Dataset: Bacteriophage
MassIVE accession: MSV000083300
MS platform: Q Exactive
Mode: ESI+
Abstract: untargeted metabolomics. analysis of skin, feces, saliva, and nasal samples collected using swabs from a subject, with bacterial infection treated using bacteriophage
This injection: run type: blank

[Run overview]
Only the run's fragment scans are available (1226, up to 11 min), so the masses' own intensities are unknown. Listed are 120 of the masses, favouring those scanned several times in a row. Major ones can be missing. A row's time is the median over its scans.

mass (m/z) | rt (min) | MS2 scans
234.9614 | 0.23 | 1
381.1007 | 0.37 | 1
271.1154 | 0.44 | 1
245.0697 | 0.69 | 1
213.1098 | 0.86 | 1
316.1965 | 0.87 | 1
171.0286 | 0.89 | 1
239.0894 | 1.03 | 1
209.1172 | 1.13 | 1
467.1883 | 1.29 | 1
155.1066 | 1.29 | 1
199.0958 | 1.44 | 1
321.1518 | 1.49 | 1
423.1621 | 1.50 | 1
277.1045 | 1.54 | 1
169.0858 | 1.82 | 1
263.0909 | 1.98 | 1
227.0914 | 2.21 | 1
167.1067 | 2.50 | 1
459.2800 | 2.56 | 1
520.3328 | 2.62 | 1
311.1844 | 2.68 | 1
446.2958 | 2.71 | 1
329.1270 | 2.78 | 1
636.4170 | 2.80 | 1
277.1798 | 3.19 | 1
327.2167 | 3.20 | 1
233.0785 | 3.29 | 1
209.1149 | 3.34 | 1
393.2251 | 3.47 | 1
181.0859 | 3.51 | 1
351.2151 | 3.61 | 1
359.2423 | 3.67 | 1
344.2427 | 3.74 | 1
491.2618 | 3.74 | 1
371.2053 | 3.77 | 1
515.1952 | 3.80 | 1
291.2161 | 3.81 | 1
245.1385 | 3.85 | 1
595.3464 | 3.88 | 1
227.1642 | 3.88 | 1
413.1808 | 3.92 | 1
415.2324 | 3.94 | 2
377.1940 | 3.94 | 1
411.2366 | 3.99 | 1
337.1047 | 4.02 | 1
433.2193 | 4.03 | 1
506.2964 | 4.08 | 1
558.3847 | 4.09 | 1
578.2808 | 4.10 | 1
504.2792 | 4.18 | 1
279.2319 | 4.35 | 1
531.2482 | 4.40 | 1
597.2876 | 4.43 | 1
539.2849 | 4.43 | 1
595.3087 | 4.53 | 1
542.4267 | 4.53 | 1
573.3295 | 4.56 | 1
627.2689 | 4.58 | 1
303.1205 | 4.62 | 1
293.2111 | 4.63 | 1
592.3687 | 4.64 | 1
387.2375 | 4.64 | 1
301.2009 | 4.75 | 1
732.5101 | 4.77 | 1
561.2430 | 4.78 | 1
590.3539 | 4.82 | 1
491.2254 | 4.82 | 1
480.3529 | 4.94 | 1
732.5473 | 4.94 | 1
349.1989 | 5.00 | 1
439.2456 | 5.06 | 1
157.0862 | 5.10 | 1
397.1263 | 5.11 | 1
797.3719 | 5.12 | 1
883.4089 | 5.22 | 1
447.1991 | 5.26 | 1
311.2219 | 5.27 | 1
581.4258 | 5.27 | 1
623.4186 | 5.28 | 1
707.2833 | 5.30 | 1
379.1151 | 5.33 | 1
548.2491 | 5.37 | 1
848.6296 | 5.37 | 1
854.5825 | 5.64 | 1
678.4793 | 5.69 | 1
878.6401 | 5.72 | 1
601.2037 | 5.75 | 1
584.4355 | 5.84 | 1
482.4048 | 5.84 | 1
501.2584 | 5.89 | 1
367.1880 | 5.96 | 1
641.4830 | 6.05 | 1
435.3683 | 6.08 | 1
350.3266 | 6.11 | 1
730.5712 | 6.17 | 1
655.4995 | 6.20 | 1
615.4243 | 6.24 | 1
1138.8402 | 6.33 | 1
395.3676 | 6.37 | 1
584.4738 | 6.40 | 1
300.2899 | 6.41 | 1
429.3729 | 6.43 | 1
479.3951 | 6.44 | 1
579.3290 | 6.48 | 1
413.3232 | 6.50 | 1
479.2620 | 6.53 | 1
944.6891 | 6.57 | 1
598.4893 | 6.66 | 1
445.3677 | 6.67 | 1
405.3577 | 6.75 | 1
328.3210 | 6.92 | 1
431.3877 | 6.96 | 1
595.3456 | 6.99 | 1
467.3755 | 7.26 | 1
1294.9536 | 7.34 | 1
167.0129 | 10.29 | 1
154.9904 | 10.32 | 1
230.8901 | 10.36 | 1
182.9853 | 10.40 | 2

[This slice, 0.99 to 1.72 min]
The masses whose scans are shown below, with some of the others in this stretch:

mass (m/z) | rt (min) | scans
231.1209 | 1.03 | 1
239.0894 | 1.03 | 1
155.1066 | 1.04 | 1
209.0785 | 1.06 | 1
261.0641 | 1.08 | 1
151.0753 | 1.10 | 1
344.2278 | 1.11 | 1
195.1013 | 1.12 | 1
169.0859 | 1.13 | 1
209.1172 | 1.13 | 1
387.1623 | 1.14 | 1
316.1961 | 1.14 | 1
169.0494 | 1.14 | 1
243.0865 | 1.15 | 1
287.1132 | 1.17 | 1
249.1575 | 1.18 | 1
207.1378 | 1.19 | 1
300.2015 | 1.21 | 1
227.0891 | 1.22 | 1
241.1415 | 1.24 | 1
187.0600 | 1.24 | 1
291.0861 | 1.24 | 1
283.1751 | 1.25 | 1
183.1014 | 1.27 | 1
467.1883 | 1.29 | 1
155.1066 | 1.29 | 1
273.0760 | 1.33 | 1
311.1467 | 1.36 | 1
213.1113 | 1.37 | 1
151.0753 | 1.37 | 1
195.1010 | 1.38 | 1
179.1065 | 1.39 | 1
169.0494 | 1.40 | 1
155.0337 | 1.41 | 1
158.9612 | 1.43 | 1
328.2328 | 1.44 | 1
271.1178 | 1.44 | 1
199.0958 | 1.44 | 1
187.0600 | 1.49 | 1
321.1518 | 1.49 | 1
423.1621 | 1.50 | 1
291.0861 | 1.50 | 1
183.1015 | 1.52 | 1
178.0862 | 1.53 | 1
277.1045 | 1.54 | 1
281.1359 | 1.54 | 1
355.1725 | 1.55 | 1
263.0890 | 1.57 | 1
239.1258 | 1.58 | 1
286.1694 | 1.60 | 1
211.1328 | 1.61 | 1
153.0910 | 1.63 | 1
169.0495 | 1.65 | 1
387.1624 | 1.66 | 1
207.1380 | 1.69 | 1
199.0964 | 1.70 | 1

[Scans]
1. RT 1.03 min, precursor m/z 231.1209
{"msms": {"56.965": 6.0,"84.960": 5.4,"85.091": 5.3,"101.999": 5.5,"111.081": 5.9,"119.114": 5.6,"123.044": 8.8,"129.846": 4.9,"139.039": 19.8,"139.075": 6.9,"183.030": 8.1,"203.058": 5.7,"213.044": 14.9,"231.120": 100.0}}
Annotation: Best ion formula, uncertain: C9H20NaO5+. This ion alone may not settle the call.

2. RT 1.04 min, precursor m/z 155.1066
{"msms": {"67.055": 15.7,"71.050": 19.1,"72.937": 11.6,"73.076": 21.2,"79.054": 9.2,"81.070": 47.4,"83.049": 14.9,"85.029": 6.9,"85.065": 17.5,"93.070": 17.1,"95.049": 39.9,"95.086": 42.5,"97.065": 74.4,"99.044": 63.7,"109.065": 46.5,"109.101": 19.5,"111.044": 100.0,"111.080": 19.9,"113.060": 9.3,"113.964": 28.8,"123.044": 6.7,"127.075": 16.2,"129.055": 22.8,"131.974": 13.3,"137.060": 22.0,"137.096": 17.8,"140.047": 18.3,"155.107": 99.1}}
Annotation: Ion formula C9H15O2+; adduct and structure open. Estimated probability 1.00.
Annotated peaks: m/z 155.107 C9H15O2+ precursor | m/z 137.096 C9H13O+ (H2O lost) | m/z 127.075 C7H11O2+ (C2H4 lost) | m/z 113.060 C6H9O2+ (C3H6 lost) | m/z 111.080 C7H11O+ (C2H4O lost) | m/z 111.044 C6H7O2+ (C3H8 lost) | m/z 109.101 C8H13+ (CH2O2 lost) | m/z 109.065 C7H9O+ (C2H6O lost) | m/z 99.044 C5H7O2+ (C4H8 lost) | m/z 97.065 C6H9O+ (C3H6O lost) | m/z 95.086 C7H11+ (C2H4O2 lost) | m/z 95.049 C6H7O+ (C3H8O lost) | m/z 93.070 C7H9+ (C2H6O2 lost) | m/z 85.065 C5H9O+ (C4H6O lost) | m/z 85.029 C4H5O2+ (C5H10 lost) | m/z 83.049 C5H7O+ (C4H8O lost) | m/z 81.070 C6H9+ (C3H6O2 lost) | m/z 79.054 C6H7+ (C3H8O2 lost) | m/z 71.050 C4H7O+ (C5H8O lost) | m/z 67.055 C5H7+ (C4H8O2 lost)

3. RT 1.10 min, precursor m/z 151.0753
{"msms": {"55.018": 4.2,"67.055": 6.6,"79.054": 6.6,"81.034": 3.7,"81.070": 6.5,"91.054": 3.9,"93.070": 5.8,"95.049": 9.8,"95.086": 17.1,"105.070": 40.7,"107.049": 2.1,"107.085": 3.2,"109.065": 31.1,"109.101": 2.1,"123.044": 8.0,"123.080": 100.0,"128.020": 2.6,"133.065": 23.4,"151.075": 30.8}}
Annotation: Ion formula C9H11O2+; adduct and structure open. Estimated probability 1.00.
Annotated peaks: m/z 151.075 C9H11O2+ precursor | m/z 133.065 C9H9O+ (H2O lost) | m/z 123.080 C8H11O+ (CO lost) | m/z 123.044 C7H7O2+ (C2H4 lost) | m/z 109.065 C7H9O+ (C2H2O lost) | m/z 105.070 C8H9+ (CH2O2 lost) | m/z 95.086 C7H11+ (C2O2 lost) | m/z 95.049 C6H7O+ (C3H4O lost) | m/z 93.070 C7H9+ (C2H2O2 lost) | m/z 81.070 C6H9+ (C3H2O2 lost) | m/z 79.054 C6H7+ (C3H4O2 lost) | m/z 67.055 C5H7+ (C4H4O2 lost) | m/z 55.018 C3H3O+ (C6H8O lost)

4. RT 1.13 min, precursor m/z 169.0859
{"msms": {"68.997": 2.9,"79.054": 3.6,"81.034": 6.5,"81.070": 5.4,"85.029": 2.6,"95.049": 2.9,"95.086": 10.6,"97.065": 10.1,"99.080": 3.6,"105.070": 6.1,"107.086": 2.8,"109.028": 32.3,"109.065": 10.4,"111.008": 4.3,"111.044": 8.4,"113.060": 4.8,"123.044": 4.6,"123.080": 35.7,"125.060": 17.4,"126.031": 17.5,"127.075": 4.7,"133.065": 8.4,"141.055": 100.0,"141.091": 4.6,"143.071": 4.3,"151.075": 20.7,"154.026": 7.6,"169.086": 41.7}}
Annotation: Ion formula C9H13O3+; adduct and structure open. Estimated probability 1.00.
Annotated peaks: m/z 169.086 C9H13O3+ precursor | m/z 151.075 C9H11O2+ (H2O lost) | m/z 143.071 C7H11O3+ (C2H2 lost) | m/z 141.091 C8H13O2+ (CO lost) | m/z 141.055 C7H9O3+ (C2H4 lost) | m/z 133.065 C9H9O+ (2 H2O lost) | m/z 127.075 C7H11O2+ (C2H2O lost) | m/z 126.031 C6H6O3+• | m/z 125.060 C7H9O2+ (C2H4O lost) | m/z 123.080 C8H11O+ (CH2O2 lost) | m/z 123.044 C7H7O2+ (C2H6O lost) | m/z 113.060 C6H9O2+ (C3H4O lost) | m/z 111.044 C6H7O2+ (C3H6O lost) | m/z 111.008 C5H3O3+ (C4H10 lost) | m/z 109.065 C7H9O+ (C2H4O2 lost) | m/z 109.028 C6H5O2+ (C3H8O lost) | m/z 105.070 C8H9+ (CH2O2 + H2O lost) | m/z 97.065 C6H9O+ (C3H4O2 lost) | m/z 95.086 C7H11+ (C2H2O3 lost) | m/z 81.070 C6H9+ (C3H4O3 lost) | m/z 81.034 C5H5O+ (C4H8O2 lost)

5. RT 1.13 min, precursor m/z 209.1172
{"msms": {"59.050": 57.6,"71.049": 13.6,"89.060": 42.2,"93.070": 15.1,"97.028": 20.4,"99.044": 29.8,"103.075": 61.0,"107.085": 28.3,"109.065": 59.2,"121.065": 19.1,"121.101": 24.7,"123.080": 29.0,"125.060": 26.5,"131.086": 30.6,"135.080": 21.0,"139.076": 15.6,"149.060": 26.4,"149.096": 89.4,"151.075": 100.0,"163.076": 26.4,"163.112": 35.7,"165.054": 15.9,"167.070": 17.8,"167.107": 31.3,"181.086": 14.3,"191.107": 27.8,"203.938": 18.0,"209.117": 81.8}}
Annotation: Ion formula C12H17O3+; adduct and structure open. Estimated probability 1.00.
Annotated peaks: m/z 209.117 C12H17O3+ precursor | m/z 191.107 C12H15O2+ (H2O lost) | m/z 181.086 C10H13O3+ (C2H4 lost) | m/z 167.107 C10H15O2+ (C2H2O lost) | m/z 167.070 C9H11O3+ (C3H6 lost) | m/z 165.054 C9H9O3+ (C3H8 lost) | m/z 163.112 C11H15O+ (CH2O2 lost) | m/z 163.076 C10H11O2+ (C2H6O lost) | m/z 151.075 C9H11O2+ (C3H6O lost) | m/z 149.096 C10H13O+ (C2H4O2 lost) | m/z 149.060 C9H9O2+ (C3H8O lost) | m/z 139.076 C8H11O2+ (C4H6O lost) | m/z 135.080 C9H11O+ (C3H6O2 lost) | m/z 131.086 C10H11+ (C2H6O3 lost) | m/z 125.060 C7H9O2+ (C5H8O lost) | m/z 123.080 C8H11O+ (C4H6O2 lost) | m/z 121.101 C9H13+ (C3H4O3 lost) | m/z 121.065 C8H9O+ (C4H8O2 lost) | m/z 109.065 C7H9O+ | m/z 107.085 C8H11+ | m/z 103.075 C5H11O2+ | m/z 99.044 C5H7O2+ | m/z 97.028 C5H5O2+ | m/z 93.070 C7H9+ | m/z 71.049 C4H7O+ | m/z 59.050 C3H7O+

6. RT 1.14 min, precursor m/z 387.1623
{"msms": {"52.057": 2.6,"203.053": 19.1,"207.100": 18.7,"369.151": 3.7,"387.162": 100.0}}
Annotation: Likely formula C16H28O9 ([M+Na]+, ion C16H28NaO9+). Estimated probability 0.99.
Annotated peaks: m/z 387.162 C16H28NaO9+ precursor | m/z 369.151 C16H26NaO8+ (H2O lost) | m/z 207.100 C10H16NaO3+ | m/z 203.053 C6H12NaO6+

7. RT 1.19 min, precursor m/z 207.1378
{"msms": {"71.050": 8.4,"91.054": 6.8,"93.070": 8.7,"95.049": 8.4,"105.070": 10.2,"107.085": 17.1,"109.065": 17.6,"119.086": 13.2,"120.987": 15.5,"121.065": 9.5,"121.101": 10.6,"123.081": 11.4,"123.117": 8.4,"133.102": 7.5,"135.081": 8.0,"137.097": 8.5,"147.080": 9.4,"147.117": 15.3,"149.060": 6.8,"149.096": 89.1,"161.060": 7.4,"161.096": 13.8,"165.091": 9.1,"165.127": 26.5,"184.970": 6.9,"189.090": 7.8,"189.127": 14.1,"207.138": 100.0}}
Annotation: Ion formula C13H19O2+; adduct and structure open. Estimated probability 1.00.
Annotated peaks: m/z 207.138 C13H19O2+ precursor | m/z 189.127 C13H17O+ (H2O lost) | m/z 165.127 C11H17O+ (C2H2O lost) | m/z 165.091 C10H13O2+ (C3H6 lost) | m/z 161.096 C11H13O+ (C2H6O lost) | m/z 149.096 C10H13O+ (C3H6O lost) | m/z 149.060 C9H9O2+ (C4H10 lost) | m/z 147.117 C11H15+ (C2H4O2 lost) | m/z 147.080 C10H11O+ (C3H8O lost) | m/z 137.097 C9H13O+ (C4H6O lost) | m/z 135.081 C9H11O+ (C4H8O lost) | m/z 133.102 C10H13+ (C3H6O2 lost) | m/z 123.117 C9H15+ (C4H4O2 lost) | m/z 123.081 C8H11O+ (C5H8O lost) | m/z 121.101 C9H13+ (C4H6O2 lost) | m/z 121.065 C8H9O+ (C5H10O lost) | m/z 119.086 C9H11+ (C4H8O2 lost) | m/z 109.065 C7H9O+ (C6H10O lost) | m/z 107.085 C8H11+ | m/z 105.070 C8H9+ | m/z 95.049 C6H7O+ | m/z 93.070 C7H9+ | m/z 91.054 C7H7+ | m/z 71.050 C4H7O+

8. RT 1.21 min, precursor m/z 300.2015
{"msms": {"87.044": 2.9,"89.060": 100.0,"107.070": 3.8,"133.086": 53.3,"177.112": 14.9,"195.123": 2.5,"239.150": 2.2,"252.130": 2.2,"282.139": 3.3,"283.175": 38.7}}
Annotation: Hexaethylene glycol, OCCOCCOCCOCCOCCOCCO; C12H26O7, [M+NH4]+. No standard was run. Estimated probability 0.95. Class: Organooxygen compounds.
Structure candidates for C12H26O7 [M+NH4]+, most likely first: Hexaethylene glycol, OCCOCCOCCOCCOCCOCCO (0.95) | not listed (0.05)
Annotated peaks: m/z 283.175 C12H27O7+ (NH3 lost) | m/z 133.086 C6H13O3+ from *CCOCCOCCO | m/z 89.060 C4H9O2+ from *CCOCCO

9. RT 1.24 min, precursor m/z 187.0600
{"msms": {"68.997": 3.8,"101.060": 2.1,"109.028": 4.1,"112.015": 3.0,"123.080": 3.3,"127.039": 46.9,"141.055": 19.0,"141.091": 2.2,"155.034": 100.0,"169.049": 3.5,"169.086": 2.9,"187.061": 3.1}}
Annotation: Likely formula C8H10O5 ([M+H]+, ion C8H11O5+). Estimated probability 0.98.
Structure candidates for C8H10O5 [M+H]+, most likely first: 5,6-dimethoxybenzene-1,2,4-triol, COc1c(O)cc(O)c(O)c1OC (0.08) | 3,6-dimethoxybenzene-1,2,4-triol, COc1cc(O)c(OC)c(O)c1O (in silico) (0.07) | 2,4-dimethoxybenzene-1,3,5-triol, COc1c(O)cc(O)c(OC)c1O (0.04) | 4R-Talactone B, COC(=O)CC1=C(O)C(=O)OC1C (0.04) | not listed (0.77)
Annotated peaks: m/z 187.061 C8H11O5+ precursor | m/z 155.034 C7H7O4+ (CH4O lost) | m/z 141.055 C7H9O3+ (CH2O2 lost) | m/z 127.039 C6H7O3+ (C2H4O2 lost) | m/z 109.028 C6H5O2+ (C2H6O3 lost)

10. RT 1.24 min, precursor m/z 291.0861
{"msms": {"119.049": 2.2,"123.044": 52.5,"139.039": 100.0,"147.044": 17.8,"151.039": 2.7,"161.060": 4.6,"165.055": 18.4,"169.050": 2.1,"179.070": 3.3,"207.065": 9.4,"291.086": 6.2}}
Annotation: C15H14O6, seen as [M+H]+. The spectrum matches epicatechin, c1c(O)cc(O)c2c1OC(c1ccc(O)c(O)c1)C(O)C2 (MSI level 2). Ambiguous: 3`,4,4`,5,7-Pentahydroxyflavan (Oc1cc(O)c2c(c1)OC(c1ccc(O)c(O)c1)CC2O) fits too.
Annotated peaks: m/z 291.086 C15H15O6+ precursor | m/z 207.065 C11H11O4+ (C4H4O2 lost) | m/z 179.070 C10H11O3+ | m/z 169.050 C8H9O4+ | m/z 165.055 C9H9O3+ | m/z 161.060 C10H9O2+ | m/z 151.039 C8H7O3+ | m/z 147.044 C9H7O2+ | m/z 139.039 C7H7O3+ | m/z 123.044 C7H7O2+ | m/z 119.049 C8H7O+

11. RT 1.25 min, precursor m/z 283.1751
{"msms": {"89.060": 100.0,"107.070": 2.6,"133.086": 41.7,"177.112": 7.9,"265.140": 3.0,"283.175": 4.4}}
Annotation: Comes out with scan 8, and together they fit one molecule, C12H26O7, as [M+NH4]+ there and [M+H]+ here. Putatively Hexaethylene glycol (C12H26O7, [M+H]+): OCCOCCOCCOCCOCCOCCO.
Annotated peaks: m/z 283.175 C12H27O7+ precursor | m/z 177.112 C8H17O4+ from *CCOCCOCCOCCO | m/z 133.086 C6H13O3+ from *CCOCCOCCO | m/z 89.060 C4H9O2+ from *CCOCCO

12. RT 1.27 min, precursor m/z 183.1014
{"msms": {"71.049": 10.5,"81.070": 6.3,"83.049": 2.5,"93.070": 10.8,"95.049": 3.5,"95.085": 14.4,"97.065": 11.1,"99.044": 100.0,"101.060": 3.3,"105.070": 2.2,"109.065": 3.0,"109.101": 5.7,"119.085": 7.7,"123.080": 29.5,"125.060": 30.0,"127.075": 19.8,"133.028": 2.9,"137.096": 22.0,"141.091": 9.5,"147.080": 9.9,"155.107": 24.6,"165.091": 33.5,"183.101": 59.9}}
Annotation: Ion formula C10H15O3+; adduct and structure open. Estimated probability 1.00.
Annotated peaks: m/z 183.101 C10H15O3+ precursor | m/z 165.091 C10H13O2+ (H2O lost) | m/z 155.107 C9H15O2+ (CO lost) | m/z 147.080 C10H11O+ (2 H2O lost) | m/z 141.091 C8H13O2+ (C2H2O lost) | m/z 137.096 C9H13O+ (CH2O2 lost) | m/z 127.075 C7H11O2+ (C3H4O lost) | m/z 125.060 C7H9O2+ (C3H6O lost) | m/z 123.080 C8H11O+ (C2H4O2 lost) | m/z 119.085 C9H11+ (CH2O2 + H2O lost) | m/z 109.101 C8H13+ (C2H2O3 lost) | m/z 99.044 C5H7O2+ (C5H8O lost) | m/z 97.065 C6H9O+ (C4H6O2 lost) | m/z 95.085 C7H11+ (C3H4O3 lost) | m/z 93.070 C7H9+ (C3H6O3 lost) | m/z 81.070 C6H9+ | m/z 71.049 C4H7O+

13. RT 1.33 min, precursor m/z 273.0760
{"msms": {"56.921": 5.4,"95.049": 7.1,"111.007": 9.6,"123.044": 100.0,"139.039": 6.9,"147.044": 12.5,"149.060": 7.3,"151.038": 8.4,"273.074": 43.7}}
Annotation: Ion formula C15H13O5+; adduct and structure open. Estimated probability 1.00.
Annotated peaks: m/z 273.074 C15H13O5+ precursor | m/z 151.038 C8H7O3+ | m/z 149.060 C9H9O2+ | m/z 147.044 C9H7O2+ | m/z 139.039 C7H7O3+ | m/z 123.044 C7H7O2+ | m/z 111.007 C5H3O3+ | m/z 95.049 C6H7O+

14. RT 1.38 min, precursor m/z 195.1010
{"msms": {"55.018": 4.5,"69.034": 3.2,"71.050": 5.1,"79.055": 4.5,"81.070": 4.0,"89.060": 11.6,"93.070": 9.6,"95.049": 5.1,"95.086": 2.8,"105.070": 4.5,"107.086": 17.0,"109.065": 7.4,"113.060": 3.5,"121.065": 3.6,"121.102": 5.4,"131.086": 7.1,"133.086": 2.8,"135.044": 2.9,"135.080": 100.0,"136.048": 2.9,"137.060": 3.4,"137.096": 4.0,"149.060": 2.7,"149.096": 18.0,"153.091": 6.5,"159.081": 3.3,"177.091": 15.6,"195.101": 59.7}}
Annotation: Ion formula C11H15O3+; adduct and structure open. Estimated probability 1.00.
Annotated peaks: m/z 195.101 C11H15O3+ precursor | m/z 177.091 C11H13O2+ (H2O lost) | m/z 153.091 C9H13O2+ (C2H2O lost) | m/z 149.096 C10H13O+ (CH2O2 lost) | m/z 135.080 C9H11O+ (C2H4O2 lost) | m/z 131.086 C10H11+ (CH2O2 + H2O lost) | m/z 121.102 C9H13+ (C2H2O3 lost) | m/z 109.065 C7H9O+ (C4H6O2 lost) | m/z 107.086 C8H11+ (C3H4O3 lost) | m/z 105.070 C8H9+ (C3H6O3 lost) | m/z 95.049 C6H7O+ | m/z 93.070 C7H9+ | m/z 79.055 C6H7+ | m/z 71.050 C4H7O+ | m/z 55.018 C3H3O+

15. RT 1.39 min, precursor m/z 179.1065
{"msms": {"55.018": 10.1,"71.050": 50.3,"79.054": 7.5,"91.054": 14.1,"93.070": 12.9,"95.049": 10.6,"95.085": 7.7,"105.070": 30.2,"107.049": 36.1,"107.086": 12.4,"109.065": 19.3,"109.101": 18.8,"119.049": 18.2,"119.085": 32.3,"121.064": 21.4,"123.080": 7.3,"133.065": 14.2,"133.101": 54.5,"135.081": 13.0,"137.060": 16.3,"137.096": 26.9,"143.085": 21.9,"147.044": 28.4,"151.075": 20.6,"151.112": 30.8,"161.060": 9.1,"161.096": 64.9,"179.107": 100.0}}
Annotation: Likely formula C11H14O2 ([M+H]+, ion C11H15O2+). Estimated probability 0.74.
Structure candidates, most likely first: Loliolide, CC1(C)CC(O)CC2(C)OC(=O)C=C12 as [M+H-H2O]+ (0.19) | 4a,7-dimethyl-6,8a-dihydro-5H-chromen-2-one, CC1=CC2OC(=O)C=CC2(C)CC1 as [M+H]+ (0.04) | not listed (0.77)
Annotated peaks: m/z 179.107 C11H15O2+ precursor | m/z 161.096 C11H13O+ (H2O lost) | m/z 151.112 C10H15O+ (CO lost) | m/z 151.075 C9H11O2+ (C2H4 lost) | m/z 143.085 C11H11+ (2 H2O lost) | m/z 137.096 C9H13O+ (C2H2O lost) | m/z 137.060 C8H9O2+ (C3H6 lost) | m/z 135.081 C9H11O+ (C2H4O lost) | m/z 133.101 C10H13+ (CH2O2 lost) | m/z 133.065 C9H9O+ (C2H6O lost) | m/z 123.080 C8H11O+ (C3H4O lost) | m/z 121.064 C8H9O+ (C3H6O lost) | m/z 119.085 C9H11+ (C2H4O2 lost) | m/z 119.049 C8H7O+ (C3H8O lost) | m/z 109.101 C8H13+ (C3H2O2 lost) | m/z 109.065 C7H9O+ (C4H6O lost) | m/z 107.086 C8H11+ (C3H4O2 lost) | m/z 107.049 C7H7O+ (C4H8O lost) | m/z 105.070 C8H9+ (C3H6O2 lost) | m/z 95.085 C7H11+ (C4H4O2 lost) | m/z 95.049 C6H7O+ (C5H8O lost) | m/z 93.070 C7H9+ (C4H6O2 lost) | m/z 91.054 C7H7+ (C4H8O2 lost) | m/z 79.054 C6H7+ | m/z 71.050 C4H7O+ | m/z 55.018 C3H3O+

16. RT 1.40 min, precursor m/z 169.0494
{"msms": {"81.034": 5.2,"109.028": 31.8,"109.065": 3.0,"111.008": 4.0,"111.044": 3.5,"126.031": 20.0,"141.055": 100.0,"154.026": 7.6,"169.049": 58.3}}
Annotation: Likely formula C8H8O4 ([M+H]+, ion C8H9O4+). Estimated probability 0.85.
Annotated peaks: m/z 169.049 C8H9O4+ precursor | m/z 141.055 C7H9O3+ (CO lost) | m/z 126.031 C6H6O3+• | m/z 111.008 C5H3O3+ (C3H6O lost) | m/z 109.028 C6H5O2+ (C2H4O2 lost) | m/z 81.034 C5H5O+ (C3H4O3 lost)

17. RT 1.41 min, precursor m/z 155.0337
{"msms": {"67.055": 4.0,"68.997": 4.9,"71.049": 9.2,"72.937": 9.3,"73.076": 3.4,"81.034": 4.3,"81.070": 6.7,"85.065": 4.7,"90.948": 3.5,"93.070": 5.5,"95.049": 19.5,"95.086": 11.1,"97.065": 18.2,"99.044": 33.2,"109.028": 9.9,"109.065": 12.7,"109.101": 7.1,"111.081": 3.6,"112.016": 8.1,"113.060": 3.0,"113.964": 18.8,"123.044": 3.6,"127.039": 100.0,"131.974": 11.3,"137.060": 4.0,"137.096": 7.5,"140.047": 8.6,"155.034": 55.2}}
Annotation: Likely formula C7H6O4 ([M+H]+, ion C7H7O4+). Estimated probability 0.95.
Annotated peaks: m/z 155.034 C7H7O4+ precursor | m/z 127.039 C6H7O3+ (CO lost) | m/z 109.028 C6H5O2+ (CH2O2 lost) | m/z 99.044 C5H7O2+ (C2O2 lost) | m/z 81.034 C5H5O+ (C2H2O3 lost) | m/z 71.049 C4H7O+ (C3O3 lost) | m/z 68.997 C3HO2+ (C4H6O2 lost) | m/z 67.055 C5H7+ (C2O4 lost)

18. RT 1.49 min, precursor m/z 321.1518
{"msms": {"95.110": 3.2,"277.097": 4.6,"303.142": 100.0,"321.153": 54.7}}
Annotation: Ion formula C12H26NaO8+; adduct and structure open. Estimated probability 0.92.
Annotated peaks: m/z 321.153 C12H26NaO8+ precursor | m/z 303.142 C12H24NaO7+ (H2O lost)

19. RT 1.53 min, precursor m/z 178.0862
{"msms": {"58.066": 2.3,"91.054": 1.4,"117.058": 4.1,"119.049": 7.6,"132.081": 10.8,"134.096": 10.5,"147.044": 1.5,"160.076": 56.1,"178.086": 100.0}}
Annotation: Likely formula C10H11NO2 ([M+H]+, ion C10H12NO2+). Estimated probability 0.90.
Structure candidates for C10H11NO2 [M+H]+, most likely first: CN1CC23CC1C=CC2=CC(=O)O3 (0.07) | 3-(methylaminomethyl)-3H-2-benzofuran-1-one, CNCC1OC(=O)c2ccccc21 (0.06) | not listed (0.87)
Annotated peaks: m/z 178.086 C10H12NO2+ precursor | m/z 160.076 C10H10NO+ (H2O lost) | m/z 134.096 C9H12N+ (CO2 lost) | m/z 132.081 C9H10N+ (CH2O2 lost) | m/z 119.049 C8H7O+ (C2H5NO lost) | m/z 58.066 C3H8N+

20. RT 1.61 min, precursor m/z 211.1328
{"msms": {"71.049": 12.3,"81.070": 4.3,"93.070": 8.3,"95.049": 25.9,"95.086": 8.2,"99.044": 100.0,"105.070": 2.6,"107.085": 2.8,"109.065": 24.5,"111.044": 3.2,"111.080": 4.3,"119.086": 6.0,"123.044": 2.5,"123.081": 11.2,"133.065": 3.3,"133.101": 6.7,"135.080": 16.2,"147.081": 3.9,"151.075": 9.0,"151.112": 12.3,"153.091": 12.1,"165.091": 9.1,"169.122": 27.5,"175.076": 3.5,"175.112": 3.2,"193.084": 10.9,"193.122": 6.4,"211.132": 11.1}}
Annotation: Ion formula C12H19O3+; adduct and structure open. Estimated probability 1.00.
Annotated peaks: m/z 211.132 C12H19O3+ precursor | m/z 193.122 C12H17O2+ (H2O lost) | m/z 169.122 C10H17O2+ (C2H2O lost) | m/z 165.091 C10H13O2+ (C2H6O lost) | m/z 153.091 C9H13O2+ (C3H6O lost) | m/z 151.112 C10H15O+ (C2H4O2 lost) | m/z 151.075 C9H11O2+ (C3H8O lost) | m/z 135.080 C9H11O+ (C3H8O2 lost) | m/z 133.101 C10H13+ (C2H6O3 lost) | m/z 123.081 C8H11O+ (C4H8O2 lost) | m/z 119.086 C9H11+ (C3H8O3 lost) | m/z 111.080 C7H11O+ | m/z 109.065 C7H9O+ | m/z 99.044 C5H7O2+ | m/z 95.086 C7H11+ | m/z 95.049 C6H7O+ | m/z 93.070 C7H9+ | m/z 81.070 C6H9+ | m/z 71.049 C4H7O+

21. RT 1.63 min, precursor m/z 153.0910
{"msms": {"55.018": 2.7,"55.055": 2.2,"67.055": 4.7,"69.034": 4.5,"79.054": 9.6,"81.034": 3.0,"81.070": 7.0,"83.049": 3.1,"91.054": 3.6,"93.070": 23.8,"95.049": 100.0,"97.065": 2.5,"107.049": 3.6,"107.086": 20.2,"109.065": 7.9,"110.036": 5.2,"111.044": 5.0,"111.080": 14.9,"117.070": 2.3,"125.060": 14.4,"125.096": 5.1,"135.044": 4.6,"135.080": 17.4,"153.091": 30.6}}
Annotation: Ion formula C9H13O2+; adduct and structure open. Estimated probability 1.00.
Annotated peaks: m/z 153.091 C9H13O2+ precursor | m/z 135.080 C9H11O+ (H2O lost) | m/z 125.096 C8H13O+ (CO lost) | m/z 125.060 C7H9O2+ (C2H4 lost) | m/z 111.080 C7H11O+ (C2H2O lost) | m/z 111.044 C6H7O2+ (C3H6 lost) | m/z 109.065 C7H9O+ (C2H4O lost) | m/z 107.086 C8H11+ (CH2O2 lost) | m/z 95.049 C6H7O+ (C3H6O lost) | m/z 93.070 C7H9+ (C2H4O2 lost) | m/z 81.070 C6H9+ (C3H4O2 lost) | m/z 79.054 C6H7+ (C3H6O2 lost) | m/z 69.034 C4H5O+ (C5H8O lost) | m/z 67.055 C5H7+ (C4H6O2 lost)

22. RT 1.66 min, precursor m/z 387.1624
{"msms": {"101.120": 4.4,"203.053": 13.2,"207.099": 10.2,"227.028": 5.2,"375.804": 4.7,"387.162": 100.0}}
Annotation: Ion formula C16H28NaO9+; adduct and structure open. Estimated probability 0.91.
Annotated peaks: m/z 387.162 C16H28NaO9+ precursor | m/z 207.099 C10H16NaO3+ | m/z 203.053 C6H12NaO6+

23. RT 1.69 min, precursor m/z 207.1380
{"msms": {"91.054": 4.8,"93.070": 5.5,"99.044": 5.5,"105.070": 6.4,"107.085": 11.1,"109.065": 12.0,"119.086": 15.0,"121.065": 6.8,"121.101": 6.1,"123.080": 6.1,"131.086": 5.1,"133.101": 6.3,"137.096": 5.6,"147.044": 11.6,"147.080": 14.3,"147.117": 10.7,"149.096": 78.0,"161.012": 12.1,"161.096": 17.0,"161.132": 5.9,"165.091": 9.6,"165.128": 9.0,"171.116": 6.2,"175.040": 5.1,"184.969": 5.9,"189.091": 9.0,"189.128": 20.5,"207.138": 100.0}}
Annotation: Ion formula C13H19O2+; adduct and structure open. Estimated probability 1.00.
Annotated peaks: m/z 207.138 C13H19O2+ precursor | m/z 189.128 C13H17O+ (H2O lost) | m/z 165.128 C11H17O+ (C2H2O lost) | m/z 165.091 C10H13O2+ (C3H6 lost) | m/z 161.132 C12H17+ (CH2O2 lost) | m/z 161.096 C11H13O+ (C2H6O lost) | m/z 149.096 C10H13O+ (C3H6O lost) | m/z 147.117 C11H15+ (C2H4O2 lost) | m/z 147.080 C10H11O+ (C3H8O lost) | m/z 137.096 C9H13O+ (C4H6O lost) | m/z 133.101 C10H13+ (C3H6O2 lost) | m/z 131.086 C10H11+ (C3H8O2 lost) | m/z 123.080 C8H11O+ (C5H8O lost) | m/z 121.101 C9H13+ (C4H6O2 lost) | m/z 121.065 C8H9O+ (C5H10O lost) | m/z 119.086 C9H11+ (C4H8O2 lost) | m/z 109.065 C7H9O+ (C6H10O lost) | m/z 107.085 C8H11+ | m/z 105.070 C8H9+ | m/z 99.044 C5H7O2+ | m/z 93.070 C7H9+ | m/z 91.054 C7H7+

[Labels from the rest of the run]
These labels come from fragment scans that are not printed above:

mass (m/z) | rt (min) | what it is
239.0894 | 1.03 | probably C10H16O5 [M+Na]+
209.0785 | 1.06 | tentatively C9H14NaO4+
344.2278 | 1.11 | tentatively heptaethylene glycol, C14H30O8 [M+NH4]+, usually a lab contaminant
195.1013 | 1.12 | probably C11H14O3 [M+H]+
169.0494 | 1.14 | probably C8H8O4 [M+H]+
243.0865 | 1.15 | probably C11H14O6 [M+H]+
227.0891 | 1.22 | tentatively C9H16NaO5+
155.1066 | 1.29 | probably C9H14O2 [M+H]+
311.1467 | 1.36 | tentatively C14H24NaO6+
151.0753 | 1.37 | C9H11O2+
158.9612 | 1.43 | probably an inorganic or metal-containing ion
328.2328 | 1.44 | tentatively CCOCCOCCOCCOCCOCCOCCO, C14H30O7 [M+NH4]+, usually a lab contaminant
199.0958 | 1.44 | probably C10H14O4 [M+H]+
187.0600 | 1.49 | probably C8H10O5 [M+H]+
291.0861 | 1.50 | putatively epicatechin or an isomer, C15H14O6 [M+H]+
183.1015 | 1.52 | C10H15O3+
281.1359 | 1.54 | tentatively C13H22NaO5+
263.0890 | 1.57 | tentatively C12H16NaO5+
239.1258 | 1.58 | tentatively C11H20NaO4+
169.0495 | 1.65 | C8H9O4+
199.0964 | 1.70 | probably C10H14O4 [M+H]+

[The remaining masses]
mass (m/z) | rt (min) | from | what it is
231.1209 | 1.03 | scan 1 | tentatively C9H20NaO5+
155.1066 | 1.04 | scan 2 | C9H15O2+
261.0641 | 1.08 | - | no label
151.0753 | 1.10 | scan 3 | C9H11O2+
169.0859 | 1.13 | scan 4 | C9H13O3+
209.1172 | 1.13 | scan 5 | C12H17O3+
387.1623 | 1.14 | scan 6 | probably C16H28O9 [M+Na]+
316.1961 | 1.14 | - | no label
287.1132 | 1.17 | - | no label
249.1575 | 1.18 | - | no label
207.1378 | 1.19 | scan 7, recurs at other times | C13H19O2+ (perhaps background, or a peak's tail)
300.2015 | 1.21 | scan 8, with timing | probably [M+NH4]+ of the molecule that gives 283.1751 (putatively Hexaethylene glycol), usually a lab contaminant
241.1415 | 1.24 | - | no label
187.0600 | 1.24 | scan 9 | probably C8H10O5 [M+H]+
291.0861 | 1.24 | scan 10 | putatively epicatechin or an isomer, C15H14O6 [M+H]+
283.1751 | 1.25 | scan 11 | putatively Hexaethylene glycol, C12H26O7 [M+H]+, usually a lab contaminant
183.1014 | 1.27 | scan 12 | C10H15O3+
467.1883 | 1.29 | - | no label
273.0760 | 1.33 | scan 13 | C15H13O5+
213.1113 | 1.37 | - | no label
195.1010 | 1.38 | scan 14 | C11H15O3+
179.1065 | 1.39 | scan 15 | probably C11H14O2 [M+H]+
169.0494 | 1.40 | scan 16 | probably C8H8O4 [M+H]+
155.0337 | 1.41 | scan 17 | probably C7H6O4 [M+H]+
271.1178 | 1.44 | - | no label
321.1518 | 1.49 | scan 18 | C12H26NaO8+
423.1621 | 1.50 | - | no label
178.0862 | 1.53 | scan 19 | probably C10H11NO2 [M+H]+
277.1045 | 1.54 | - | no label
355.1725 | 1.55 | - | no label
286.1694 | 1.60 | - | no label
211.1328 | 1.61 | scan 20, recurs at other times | C12H19O3+ (perhaps background, or a peak's tail)
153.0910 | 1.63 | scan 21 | C9H13O2+
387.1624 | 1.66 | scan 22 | C16H28NaO9+
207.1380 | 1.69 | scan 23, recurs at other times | C13H19O2+ (perhaps background, or a peak's tail)

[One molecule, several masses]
- At 1.25 min, 2 masses probably come from one molecule, putatively Hexaethylene glycol (C12H26O7), usually a lab contaminant: 283.1751 [M+H]+ and 300.2015 [M+NH4]+.